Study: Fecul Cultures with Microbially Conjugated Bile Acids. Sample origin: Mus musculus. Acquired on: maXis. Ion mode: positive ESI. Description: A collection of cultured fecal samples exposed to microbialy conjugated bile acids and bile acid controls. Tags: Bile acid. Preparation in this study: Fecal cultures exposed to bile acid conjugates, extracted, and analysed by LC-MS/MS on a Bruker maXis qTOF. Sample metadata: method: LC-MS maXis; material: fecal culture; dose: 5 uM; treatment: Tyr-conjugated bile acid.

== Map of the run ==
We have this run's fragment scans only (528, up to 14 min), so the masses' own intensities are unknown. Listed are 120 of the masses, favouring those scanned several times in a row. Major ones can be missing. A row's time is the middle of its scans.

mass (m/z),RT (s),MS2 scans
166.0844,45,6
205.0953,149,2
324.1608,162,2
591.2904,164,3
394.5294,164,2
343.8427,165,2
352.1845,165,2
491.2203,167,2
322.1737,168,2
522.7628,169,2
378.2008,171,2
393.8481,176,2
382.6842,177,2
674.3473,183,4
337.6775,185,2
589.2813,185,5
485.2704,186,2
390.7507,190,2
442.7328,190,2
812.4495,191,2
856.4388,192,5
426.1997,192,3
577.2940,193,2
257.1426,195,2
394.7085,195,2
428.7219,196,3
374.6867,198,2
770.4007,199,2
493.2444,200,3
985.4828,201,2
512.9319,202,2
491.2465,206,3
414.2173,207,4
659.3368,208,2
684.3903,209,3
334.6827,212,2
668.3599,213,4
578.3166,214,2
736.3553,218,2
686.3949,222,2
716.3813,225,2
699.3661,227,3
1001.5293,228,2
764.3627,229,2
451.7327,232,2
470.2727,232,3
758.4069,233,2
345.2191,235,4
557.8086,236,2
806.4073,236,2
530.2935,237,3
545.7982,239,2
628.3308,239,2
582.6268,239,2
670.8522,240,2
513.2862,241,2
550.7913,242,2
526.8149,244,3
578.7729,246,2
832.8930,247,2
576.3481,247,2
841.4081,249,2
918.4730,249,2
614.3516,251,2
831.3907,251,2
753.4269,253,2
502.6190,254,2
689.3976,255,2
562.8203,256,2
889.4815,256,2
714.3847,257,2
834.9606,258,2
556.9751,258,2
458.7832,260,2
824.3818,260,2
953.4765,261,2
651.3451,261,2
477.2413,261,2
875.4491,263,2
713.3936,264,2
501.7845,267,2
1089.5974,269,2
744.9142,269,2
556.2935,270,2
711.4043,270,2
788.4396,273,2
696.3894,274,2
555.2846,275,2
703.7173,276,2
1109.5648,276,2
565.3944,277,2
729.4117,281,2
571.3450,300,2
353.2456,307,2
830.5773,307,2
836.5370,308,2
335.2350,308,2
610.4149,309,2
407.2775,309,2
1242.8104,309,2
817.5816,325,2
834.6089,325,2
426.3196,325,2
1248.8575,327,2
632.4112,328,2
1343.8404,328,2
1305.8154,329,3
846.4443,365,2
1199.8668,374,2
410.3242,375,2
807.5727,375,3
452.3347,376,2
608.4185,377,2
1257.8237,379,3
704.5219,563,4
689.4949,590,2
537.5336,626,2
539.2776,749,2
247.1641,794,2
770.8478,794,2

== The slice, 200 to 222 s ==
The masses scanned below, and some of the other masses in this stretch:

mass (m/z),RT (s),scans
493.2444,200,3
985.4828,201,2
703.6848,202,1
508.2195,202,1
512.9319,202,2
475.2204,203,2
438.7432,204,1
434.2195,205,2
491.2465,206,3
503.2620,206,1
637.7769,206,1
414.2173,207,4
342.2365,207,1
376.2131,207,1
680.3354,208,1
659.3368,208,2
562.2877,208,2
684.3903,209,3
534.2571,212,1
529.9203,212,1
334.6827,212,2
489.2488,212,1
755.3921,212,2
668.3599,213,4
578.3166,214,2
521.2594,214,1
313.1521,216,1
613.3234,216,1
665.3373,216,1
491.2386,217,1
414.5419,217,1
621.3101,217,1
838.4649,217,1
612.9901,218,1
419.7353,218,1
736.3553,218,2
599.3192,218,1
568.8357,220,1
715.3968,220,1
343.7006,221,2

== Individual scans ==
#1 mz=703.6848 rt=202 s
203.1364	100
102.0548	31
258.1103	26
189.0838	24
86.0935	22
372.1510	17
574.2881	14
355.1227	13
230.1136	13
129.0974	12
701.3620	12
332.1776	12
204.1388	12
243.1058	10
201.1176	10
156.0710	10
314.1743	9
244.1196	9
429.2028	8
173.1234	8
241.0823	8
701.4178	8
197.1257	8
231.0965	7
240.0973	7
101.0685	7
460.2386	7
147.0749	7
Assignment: By mass alone: 102.0548 C4H8NO2+, 101.0685 C4H9N2O+. Formula: undetermined. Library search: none.

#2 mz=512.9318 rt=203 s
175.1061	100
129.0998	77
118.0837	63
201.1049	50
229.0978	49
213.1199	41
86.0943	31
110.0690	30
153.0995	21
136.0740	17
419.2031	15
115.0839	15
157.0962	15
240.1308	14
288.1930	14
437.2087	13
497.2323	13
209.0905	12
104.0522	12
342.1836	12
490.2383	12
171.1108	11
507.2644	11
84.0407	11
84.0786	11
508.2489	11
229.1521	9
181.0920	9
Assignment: By mass alone: 118.0837 C5H12NO2+, 115.0839 C5H11N2O+, 86.0943 C5H12N+, 84.0786 C5H10N+. Formula: undetermined. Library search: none.

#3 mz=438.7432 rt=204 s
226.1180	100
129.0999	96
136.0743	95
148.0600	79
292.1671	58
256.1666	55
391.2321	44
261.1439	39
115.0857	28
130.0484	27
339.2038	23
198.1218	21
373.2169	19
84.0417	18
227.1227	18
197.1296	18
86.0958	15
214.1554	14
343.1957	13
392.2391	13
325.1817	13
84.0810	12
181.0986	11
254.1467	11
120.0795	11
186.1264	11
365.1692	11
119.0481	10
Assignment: By mass alone: 115.0857 C5H11N2O+, 86.0958 C5H12N+, 84.0810 C5H10N+. Formula: undetermined. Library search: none.

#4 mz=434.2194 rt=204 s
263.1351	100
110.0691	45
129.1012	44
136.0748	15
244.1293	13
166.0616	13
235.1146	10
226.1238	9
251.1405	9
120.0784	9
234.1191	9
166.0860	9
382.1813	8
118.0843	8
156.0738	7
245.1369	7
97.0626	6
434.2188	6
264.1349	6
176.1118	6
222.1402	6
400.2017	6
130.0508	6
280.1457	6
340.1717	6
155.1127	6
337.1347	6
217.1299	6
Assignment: By mass alone: 118.0843 C5H12NO2+. Formula: undetermined. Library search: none.

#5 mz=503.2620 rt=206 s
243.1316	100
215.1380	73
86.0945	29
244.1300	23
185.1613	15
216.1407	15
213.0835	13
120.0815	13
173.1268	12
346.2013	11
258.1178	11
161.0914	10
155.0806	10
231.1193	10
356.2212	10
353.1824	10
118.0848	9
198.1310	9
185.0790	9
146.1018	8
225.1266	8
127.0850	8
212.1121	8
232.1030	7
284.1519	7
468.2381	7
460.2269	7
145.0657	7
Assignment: By mass alone: 118.0848 C5H12NO2+, 86.0945 C5H12N+. Formula: undetermined. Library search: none.

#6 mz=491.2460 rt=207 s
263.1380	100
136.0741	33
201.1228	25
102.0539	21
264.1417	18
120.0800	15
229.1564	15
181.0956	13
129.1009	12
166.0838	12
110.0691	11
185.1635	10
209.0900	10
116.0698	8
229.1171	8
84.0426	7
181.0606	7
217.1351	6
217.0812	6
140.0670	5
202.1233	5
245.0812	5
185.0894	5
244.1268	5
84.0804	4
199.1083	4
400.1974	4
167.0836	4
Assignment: Fragment formulas: 201.1228 C9H17N2O3+, 136.0741 C8H10NO+, 120.0800 C8H10N+, 102.0539 C4H8NO2+. Ion C24H35N4O7+, likely [M+H]+ of C24H34N4O7; structure open. (p = 0.82).
Ranked candidates for C24H34N4O7 [M+H]+: CC(C)C(NC(=O)C(N)CCC(=O)O)C(=O)N1CCCC1C(=O)NC(Cc1ccccc1)C(=O)O (in silico), p=11%; CCC(C)C(NC(=O)C(N)CC(=O)O)C(=O)N1CCCC1C(=O)NC(Cc1ccccc1)C(=O)O, p=10%; not listed, p=79%

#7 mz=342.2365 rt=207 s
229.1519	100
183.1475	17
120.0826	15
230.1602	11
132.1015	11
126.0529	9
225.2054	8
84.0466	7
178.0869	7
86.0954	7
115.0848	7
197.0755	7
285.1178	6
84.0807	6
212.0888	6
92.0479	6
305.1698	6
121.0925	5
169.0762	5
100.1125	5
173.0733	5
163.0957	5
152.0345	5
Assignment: Peaks explained: 229.1519 C11H21N2O3+, 183.1475 C10H19N2O+. Likely diprotin A, CCC(C)C(N)C(=O)N1CCCC1C(=O)NC(C(=O)O)C(C)CC or a close isomer (C17H31N3O4, [M+H]+). (p = 0.89).
Ranked candidates for C17H31N3O4 [M+H]+: diprotin A, CCC(C)C(N)C(=O)N1CCCC1C(=O)NC(C(=O)O)C(C)CC, p=26%; Leu-Pro-Ile, CCC(C)C(NC(=O)C1CCCN1C(=O)C(N)CC(C)C)C(=O)O, p=3%; Ile-Pro-Leu, CCC(C)C(N)C(=O)N1CCCC1C(=O)NC(CC(C)C)C(=O)O, p=3%; not listed, p=68%

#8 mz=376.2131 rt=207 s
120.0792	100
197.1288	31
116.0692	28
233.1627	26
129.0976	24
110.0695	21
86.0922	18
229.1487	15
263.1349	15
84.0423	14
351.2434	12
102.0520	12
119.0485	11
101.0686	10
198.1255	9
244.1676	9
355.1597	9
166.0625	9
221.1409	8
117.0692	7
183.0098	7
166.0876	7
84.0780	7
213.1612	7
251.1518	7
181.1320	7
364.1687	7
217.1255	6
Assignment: By mass alone: 116.0692 C5H10NO2+, 101.0686 C4H9N2O+. Formula: undetermined. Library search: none.

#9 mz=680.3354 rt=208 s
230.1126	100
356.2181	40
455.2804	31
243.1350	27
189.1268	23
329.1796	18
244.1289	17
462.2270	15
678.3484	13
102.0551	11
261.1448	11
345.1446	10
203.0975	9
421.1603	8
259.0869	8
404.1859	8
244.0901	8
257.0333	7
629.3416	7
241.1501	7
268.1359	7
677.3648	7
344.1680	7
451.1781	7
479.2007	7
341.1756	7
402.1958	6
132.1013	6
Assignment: By mass alone: 102.0551 C4H8NO2+. Formula: undetermined. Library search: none.

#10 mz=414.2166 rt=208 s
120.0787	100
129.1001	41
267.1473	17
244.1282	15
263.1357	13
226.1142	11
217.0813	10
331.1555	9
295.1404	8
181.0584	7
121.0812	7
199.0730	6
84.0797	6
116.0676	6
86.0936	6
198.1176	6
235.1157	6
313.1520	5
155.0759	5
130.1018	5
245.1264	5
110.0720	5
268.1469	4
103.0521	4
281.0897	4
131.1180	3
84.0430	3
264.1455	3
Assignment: By mass alone: 116.0676 C5H10NO2+, 84.0797 C5H10N+. Formula: undetermined. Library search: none.

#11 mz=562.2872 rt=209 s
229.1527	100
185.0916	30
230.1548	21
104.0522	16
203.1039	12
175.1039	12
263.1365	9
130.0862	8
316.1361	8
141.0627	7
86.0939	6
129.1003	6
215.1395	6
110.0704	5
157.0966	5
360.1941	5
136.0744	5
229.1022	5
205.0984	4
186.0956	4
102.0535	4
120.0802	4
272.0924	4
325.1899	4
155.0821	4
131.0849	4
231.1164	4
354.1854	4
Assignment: Fragment formulas: 229.1527 C11H21N2O3+, 203.1039 C13H15O2+, 185.0916 C8H13N2O3+, 104.0522 C4H10NS+. Ion C24H44N5O8S+, likely [M+H]+ of C24H43N5O8S; structure open. (p = 0.87)

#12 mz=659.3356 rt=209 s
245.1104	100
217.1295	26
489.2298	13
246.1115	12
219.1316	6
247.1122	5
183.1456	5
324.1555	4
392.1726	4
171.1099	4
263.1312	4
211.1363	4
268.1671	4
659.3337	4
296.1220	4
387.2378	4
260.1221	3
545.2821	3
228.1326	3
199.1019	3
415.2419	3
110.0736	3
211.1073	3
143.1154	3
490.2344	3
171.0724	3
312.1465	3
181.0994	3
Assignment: Assigned product ions: 263.1312 C9H19N4O5+, 211.1363 C6H19N4O4+. Likely CC(NC(=O)C(N)C(C)C)C(=O)N1CCCC1C(=O)NC(Cc1ccccc1)C(=O)N1CCCC1C(=O)NC(CCC(=O)O)C(=O)O or a close isomer (C32H46N6O9, [M+H]+). (p = 0.76)

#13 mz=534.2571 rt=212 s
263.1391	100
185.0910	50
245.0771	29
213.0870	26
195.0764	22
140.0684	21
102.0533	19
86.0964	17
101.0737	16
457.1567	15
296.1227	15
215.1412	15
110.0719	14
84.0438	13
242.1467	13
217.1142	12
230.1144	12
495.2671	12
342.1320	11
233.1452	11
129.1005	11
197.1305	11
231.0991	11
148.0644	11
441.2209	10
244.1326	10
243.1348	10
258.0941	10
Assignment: By mass alone: 102.0533 C4H8NO2+, 86.0964 C5H12N+. Formula: undetermined. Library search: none.

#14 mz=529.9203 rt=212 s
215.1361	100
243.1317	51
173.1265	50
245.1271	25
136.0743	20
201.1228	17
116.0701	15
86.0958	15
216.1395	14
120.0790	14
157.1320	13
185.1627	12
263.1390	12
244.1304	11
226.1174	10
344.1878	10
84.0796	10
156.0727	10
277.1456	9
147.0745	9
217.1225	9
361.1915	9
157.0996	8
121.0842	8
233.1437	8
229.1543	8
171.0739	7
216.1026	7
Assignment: By mass alone: 121.0842 C5H13O3+, 116.0701 C5H10NO2+, 86.0958 C5H12N+, 84.0796 C5H10N+. Formula: undetermined. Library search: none.

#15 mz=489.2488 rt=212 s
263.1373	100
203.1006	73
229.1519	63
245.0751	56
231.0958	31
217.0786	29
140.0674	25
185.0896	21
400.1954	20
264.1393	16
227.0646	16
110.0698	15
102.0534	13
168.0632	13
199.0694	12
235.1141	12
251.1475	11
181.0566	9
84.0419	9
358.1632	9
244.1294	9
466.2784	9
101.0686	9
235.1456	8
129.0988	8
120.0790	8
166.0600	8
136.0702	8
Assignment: By mass alone: 102.0534 C4H8NO2+, 101.0686 C4H9N2O+. Formula: undetermined. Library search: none.

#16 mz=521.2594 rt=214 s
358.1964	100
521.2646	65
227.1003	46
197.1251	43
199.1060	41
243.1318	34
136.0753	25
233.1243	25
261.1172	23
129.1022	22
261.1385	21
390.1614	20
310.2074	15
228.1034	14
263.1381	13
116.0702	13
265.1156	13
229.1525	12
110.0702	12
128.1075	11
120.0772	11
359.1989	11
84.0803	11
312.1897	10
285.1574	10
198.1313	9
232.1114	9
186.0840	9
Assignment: By mass alone: 128.1075 C7H14NO+, 116.0702 C5H10NO2+, 84.0803 C5H10N+. Formula: undetermined. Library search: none.

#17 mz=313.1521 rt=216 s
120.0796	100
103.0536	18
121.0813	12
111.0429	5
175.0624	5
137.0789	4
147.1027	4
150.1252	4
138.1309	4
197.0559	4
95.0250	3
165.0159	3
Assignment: Assigned product ions: 120.0796 C8H10N+, 111.0429 C6H7O2+, 103.0536 C8H7+. Likely Phe-Phe, NC(Cc1ccccc1)C(=O)NC(Cc1ccccc1)C(=O)O or a close isomer (C18H20N2O3, [M+H]+). (p = 0.88)

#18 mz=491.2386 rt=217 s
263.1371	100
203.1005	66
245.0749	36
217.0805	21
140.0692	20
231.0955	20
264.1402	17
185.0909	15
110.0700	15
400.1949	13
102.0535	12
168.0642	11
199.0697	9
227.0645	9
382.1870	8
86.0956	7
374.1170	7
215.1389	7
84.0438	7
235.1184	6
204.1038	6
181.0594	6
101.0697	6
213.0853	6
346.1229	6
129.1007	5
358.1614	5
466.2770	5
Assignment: By mass alone: 102.0535 C4H8NO2+, 101.0697 C4H9N2O+, 86.0956 C5H12N+. Formula: undetermined. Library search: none.

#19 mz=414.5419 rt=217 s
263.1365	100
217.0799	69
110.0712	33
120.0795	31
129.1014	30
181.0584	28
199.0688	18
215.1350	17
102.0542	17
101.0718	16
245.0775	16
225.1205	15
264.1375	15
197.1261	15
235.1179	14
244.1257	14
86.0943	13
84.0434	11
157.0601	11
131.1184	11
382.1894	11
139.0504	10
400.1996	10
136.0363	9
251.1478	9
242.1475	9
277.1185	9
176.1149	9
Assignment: By mass alone: 131.1184 C6H15N2O+, 102.0542 C4H8NO2+, 101.0718 C4H9N2O+, 86.0943 C5H12N+. Formula: undetermined. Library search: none.

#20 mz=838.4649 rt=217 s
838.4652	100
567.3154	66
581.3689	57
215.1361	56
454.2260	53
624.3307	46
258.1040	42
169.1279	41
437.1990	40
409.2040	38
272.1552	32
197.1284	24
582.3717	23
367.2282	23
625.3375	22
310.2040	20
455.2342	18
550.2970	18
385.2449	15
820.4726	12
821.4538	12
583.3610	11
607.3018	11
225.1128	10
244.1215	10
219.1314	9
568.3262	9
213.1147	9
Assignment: [M+H]+ of C38H63N9O12; a weak lead is CC(C)CC(NC(=O)C(NC(=O)C1CCCN1C(=O)C(CCC(=O)O)NC(=O)C(N)CCC(N)=O)C(C)C)C(=O)NCC(=O)N1CCCC1C(=O)NC(C(=O)O)C(C)C or something close to it. (p = 0.50).
Ranked candidates for C38H63N9O12 [M+H]+: CC(C)CC(NC(=O)C(NC(=O)C1CCCN1C(=O)C(CCC(=O)O)NC(=O)C(N)CCC(N)=O)C(C)C)C(=O)NCC(=O)N1CCCC1C(=O)NC(C(=O)O)C(C)C, p=30%; not listed, p=70%

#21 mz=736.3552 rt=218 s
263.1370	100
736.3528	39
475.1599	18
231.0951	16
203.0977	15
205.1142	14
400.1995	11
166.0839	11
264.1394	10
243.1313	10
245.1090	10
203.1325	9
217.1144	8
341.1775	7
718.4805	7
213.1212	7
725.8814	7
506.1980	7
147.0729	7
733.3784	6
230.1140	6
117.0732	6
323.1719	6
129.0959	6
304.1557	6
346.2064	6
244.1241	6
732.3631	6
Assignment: Formula: undetermined. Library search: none.

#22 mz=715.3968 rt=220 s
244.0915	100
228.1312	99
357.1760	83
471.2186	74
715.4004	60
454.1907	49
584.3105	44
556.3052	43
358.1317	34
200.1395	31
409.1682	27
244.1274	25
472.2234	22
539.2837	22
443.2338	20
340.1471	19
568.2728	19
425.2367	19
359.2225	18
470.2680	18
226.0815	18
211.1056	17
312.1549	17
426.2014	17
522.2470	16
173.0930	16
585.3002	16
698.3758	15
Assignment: Ion C31H55N8O11+, likely [M+H]+ of C31H54N8O11; structure open. A better scan would help confirm this. (p = 0.91)

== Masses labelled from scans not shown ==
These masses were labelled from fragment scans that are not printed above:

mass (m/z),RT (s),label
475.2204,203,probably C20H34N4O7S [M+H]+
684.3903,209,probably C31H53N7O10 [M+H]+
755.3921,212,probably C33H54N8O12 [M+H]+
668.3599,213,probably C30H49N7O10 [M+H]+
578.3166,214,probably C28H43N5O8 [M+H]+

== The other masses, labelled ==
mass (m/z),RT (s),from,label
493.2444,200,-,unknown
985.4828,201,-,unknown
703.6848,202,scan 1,unknown
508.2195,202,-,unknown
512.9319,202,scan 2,unknown
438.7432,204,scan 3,unknown
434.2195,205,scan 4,unknown
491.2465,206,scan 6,probably C24H34N4O7 [M+H]+
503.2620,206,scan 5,unknown
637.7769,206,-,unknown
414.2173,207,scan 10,unknown
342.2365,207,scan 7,"likely diprotin A or an isomer, C17H31N3O4 [M+H]+"
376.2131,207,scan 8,unknown
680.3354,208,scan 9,unknown
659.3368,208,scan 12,"likely CC(NC(=O)C(N)C(C)C)C(=O)N1CCCC1C(=O)NC(Cc1ccccc1)C(=O)N1CCCC1C(=O)NC(CCC(=O)O)C(=O)O or an isomer, C32H46N6O9 [M+H]+"
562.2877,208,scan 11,probably C24H43N5O8S [M+H]+
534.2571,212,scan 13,unknown
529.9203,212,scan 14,unknown
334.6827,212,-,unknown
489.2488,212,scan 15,unknown
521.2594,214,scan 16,unknown
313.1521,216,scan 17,"likely Phe-Phe or an isomer, C18H20N2O3 [M+H]+"
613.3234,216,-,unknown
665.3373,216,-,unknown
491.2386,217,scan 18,unknown
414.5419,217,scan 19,unknown
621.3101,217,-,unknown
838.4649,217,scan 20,"tentatively CC(C)CC(NC(=O)C(NC(=O)C1CCCN1C(=O)C(CCC(=O)O)NC(=O)C(N)CCC(N)=O)C(C)C)C(=O)NCC(=O)N1CCCC1C(=O)NC(C(=O)O)C(C)C or an isomer, C38H63N9O12 [M+H]+"
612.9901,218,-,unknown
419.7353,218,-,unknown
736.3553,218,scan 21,unknown
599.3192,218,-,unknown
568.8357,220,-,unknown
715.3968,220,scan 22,probably C31H54N8O11 [M+H]+
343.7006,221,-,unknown